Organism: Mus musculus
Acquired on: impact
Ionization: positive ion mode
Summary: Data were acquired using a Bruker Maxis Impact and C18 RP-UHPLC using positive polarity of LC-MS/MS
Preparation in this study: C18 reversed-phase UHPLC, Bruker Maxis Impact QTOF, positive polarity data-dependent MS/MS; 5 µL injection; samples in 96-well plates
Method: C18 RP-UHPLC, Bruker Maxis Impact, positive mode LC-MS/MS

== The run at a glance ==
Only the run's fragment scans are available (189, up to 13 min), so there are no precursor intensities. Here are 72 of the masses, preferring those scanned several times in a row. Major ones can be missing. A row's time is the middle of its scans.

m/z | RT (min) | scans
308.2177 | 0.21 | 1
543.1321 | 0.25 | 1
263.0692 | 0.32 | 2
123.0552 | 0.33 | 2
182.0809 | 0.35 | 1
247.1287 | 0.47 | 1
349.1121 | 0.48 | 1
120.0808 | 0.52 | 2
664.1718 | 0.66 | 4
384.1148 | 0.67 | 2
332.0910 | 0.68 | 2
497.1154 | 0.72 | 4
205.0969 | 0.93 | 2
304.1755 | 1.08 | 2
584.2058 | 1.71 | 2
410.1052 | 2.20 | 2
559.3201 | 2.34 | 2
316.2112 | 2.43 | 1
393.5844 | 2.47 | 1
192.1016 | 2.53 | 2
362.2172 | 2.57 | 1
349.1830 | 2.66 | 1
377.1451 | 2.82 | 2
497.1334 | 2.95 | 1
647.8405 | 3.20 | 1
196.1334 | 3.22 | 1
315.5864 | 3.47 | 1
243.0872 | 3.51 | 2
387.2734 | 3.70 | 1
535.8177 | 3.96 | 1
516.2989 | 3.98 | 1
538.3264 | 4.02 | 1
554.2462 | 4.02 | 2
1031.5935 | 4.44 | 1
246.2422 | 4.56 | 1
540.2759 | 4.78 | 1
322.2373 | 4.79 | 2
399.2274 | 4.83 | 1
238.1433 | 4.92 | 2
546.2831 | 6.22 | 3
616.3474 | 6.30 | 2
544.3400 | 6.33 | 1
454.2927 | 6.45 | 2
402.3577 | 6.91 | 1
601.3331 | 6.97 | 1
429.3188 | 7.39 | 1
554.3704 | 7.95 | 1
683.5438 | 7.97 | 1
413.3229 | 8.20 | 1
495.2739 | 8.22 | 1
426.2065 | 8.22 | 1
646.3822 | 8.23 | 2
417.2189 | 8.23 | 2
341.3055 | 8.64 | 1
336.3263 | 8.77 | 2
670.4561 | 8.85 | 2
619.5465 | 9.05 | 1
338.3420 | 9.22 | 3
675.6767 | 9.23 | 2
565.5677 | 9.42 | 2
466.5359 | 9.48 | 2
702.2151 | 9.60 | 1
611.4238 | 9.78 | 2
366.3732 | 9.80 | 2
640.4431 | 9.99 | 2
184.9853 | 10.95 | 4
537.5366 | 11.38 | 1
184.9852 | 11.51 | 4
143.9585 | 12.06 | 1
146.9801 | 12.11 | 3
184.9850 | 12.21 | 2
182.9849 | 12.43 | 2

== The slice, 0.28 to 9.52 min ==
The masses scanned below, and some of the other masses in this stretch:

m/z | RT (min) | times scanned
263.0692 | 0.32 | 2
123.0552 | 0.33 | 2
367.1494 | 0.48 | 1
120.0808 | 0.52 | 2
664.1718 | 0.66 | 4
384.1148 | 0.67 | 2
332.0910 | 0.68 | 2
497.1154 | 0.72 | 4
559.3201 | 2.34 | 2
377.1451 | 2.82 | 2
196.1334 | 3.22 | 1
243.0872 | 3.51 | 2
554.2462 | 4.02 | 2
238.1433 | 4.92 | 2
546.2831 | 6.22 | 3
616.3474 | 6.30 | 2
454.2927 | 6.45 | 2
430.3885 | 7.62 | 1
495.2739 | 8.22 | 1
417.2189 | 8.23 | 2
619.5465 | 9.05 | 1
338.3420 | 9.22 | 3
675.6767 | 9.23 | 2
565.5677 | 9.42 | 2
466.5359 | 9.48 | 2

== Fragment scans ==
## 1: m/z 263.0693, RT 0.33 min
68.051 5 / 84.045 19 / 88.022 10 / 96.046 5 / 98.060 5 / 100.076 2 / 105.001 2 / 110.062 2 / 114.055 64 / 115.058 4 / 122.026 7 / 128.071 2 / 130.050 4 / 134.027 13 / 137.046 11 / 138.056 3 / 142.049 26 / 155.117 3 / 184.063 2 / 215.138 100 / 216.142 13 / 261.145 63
Likely formula C9H14N2O5S ([M+H]+, ion C9H15N2O5S+). Some main peaks are unassigned, so the spectrum may be mixed.

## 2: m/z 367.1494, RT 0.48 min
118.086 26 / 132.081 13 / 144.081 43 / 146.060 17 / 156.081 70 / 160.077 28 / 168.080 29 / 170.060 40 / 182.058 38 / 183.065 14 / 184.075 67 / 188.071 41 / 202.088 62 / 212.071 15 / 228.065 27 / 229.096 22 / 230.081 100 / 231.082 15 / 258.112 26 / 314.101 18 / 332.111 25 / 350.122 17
Precursor loses NH3 to 350.122, H2O + NH3 to 332.111. By mass alone: 156.081 C11H10N+, 144.081 C10H10N+, 132.081 C9H10N+, 118.086 C5H12NO2+. No confident formula. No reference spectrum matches.

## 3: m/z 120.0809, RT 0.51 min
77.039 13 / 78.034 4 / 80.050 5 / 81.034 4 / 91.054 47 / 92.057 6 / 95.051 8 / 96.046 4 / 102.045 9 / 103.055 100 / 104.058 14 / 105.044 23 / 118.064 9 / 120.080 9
Ion formula C8H10N+; adduct and structure open. This scan alone may not settle the call. Confidence 0.98.
Peak formulas, by exact mass: m/z 120.080 C8H10N+ precursor; m/z 103.055 C8H7+ (NH3 lost); m/z 91.054 C7H7+ (CH3N lost); m/z 80.050 C5H6N+ (C3H4 lost); m/z 77.039 C6H5+ (C2H5N lost)

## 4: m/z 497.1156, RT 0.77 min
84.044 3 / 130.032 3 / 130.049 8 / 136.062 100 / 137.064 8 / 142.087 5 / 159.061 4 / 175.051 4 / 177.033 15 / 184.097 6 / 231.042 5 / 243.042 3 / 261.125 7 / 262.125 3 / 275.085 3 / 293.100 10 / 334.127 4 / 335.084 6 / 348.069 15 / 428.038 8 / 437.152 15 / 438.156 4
By mass alone: 136.062 C5H6N5+, 130.049 C5H8NO3+. Commonly read as 136.062 (protonated adenine), though other structures fit. No confident formula. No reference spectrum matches.

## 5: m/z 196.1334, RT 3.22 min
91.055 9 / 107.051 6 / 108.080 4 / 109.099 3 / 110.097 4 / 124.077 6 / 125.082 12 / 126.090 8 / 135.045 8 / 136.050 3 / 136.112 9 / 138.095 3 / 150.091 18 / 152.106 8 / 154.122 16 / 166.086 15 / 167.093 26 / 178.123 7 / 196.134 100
Ion formula C11H18NO2+; adduct and structure open. Confidence 0.99.
Peak formulas, by exact mass: m/z 196.134 C11H18NO2+ precursor; m/z 178.123 C11H16NO+ (H2O lost); m/z 166.086 C9H12NO2+ (C2H6 lost); m/z 154.122 C9H16NO+ (C2H2O lost); m/z 152.106 C9H14NO+ (C2H4O lost); m/z 150.091 C9H12NO+ (C2H6O lost); m/z 136.112 C9H14N+ (C2H4O2 lost); m/z 110.097 C7H12N+ (C4H6O2 lost); m/z 108.080 C7H10N+ (C4H8O2 lost); m/z 91.055 C7H7+ (C4H11NO2 lost)

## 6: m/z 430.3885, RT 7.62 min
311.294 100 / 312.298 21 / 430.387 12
Best ion formula, uncertain: C25H52NO4+. Confidence 0.80.
Ranked candidates: bis(2-hydroxyethyl)-methyl-(2-octadecanoyloxyethyl)azanium, CCCCCCCCCCCCCCCCCC(=O)OCC[N+](C)(CCO)CCO as [M]+, p=0.23; 2-(2-prop-2-enoxyethoxy)ethyl octadecanoate, C=CCOCCOCCOC(=O)CCCCCCCCCCCCCCCCC as [M+NH4]+, p=0.07; none of these, p=0.70
Peak formulas, by exact mass: m/z 430.387 C25H52NO4+ precursor; m/z 311.294 C20H39O2+ (C5H13NO2 lost)

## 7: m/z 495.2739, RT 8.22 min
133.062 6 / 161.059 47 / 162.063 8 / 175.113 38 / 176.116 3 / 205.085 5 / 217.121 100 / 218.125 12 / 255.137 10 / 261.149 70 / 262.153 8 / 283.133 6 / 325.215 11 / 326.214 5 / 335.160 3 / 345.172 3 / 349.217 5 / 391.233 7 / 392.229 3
Best ion formula, uncertain: C30H39O6+. Confidence 0.60.
Peak formulas, by exact mass: m/z 349.217 C24H29O2+ (C6H10O4 lost); m/z 325.215 C22H29O2+ (C8H10O4 lost); m/z 283.133 C18H19O3+; m/z 261.149 C16H21O3+; m/z 255.137 C17H19O2+; m/z 217.121 C14H17O2+; m/z 205.085 C12H13O3+; m/z 161.059 C10H9O2+

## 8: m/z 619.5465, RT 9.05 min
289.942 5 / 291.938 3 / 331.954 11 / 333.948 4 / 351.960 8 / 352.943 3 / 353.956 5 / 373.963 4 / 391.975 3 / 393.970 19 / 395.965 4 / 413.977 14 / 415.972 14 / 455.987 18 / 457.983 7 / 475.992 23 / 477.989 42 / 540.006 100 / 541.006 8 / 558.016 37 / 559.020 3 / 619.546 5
Likely inorganic or metal-containing ion. Confidence 0.80.

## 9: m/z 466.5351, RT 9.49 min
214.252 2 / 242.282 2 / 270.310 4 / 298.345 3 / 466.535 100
Ion formula C32H68N+; adduct and structure open.

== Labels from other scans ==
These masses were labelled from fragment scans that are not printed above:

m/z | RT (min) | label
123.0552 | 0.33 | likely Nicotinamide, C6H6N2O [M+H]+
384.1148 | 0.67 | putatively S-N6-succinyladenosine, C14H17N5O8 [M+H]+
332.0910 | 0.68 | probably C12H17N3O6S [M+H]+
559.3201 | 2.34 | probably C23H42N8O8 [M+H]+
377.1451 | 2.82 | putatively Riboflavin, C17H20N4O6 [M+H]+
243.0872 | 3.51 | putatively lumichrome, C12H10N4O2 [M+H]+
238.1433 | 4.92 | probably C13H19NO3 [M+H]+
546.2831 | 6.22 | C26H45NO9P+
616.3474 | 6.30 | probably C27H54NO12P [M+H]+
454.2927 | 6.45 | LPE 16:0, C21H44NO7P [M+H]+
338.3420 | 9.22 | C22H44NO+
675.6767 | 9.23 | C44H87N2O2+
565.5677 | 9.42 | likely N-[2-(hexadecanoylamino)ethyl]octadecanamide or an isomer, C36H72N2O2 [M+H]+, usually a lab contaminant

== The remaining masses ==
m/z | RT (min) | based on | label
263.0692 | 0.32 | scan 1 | probably C9H14N2O5S [M+H]+ (the spectrum may be mixed)
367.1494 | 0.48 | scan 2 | unassigned
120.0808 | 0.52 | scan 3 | probably C8H10N+
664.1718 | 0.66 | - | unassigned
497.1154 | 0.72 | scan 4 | unassigned
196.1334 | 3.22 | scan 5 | C11H18NO2+
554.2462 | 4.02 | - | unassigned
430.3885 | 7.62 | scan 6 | tentatively C25H52NO4+
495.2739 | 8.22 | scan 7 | tentatively C30H39O6+
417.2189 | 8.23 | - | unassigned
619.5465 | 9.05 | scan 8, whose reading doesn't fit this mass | unassigned
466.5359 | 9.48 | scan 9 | probably C32H68N+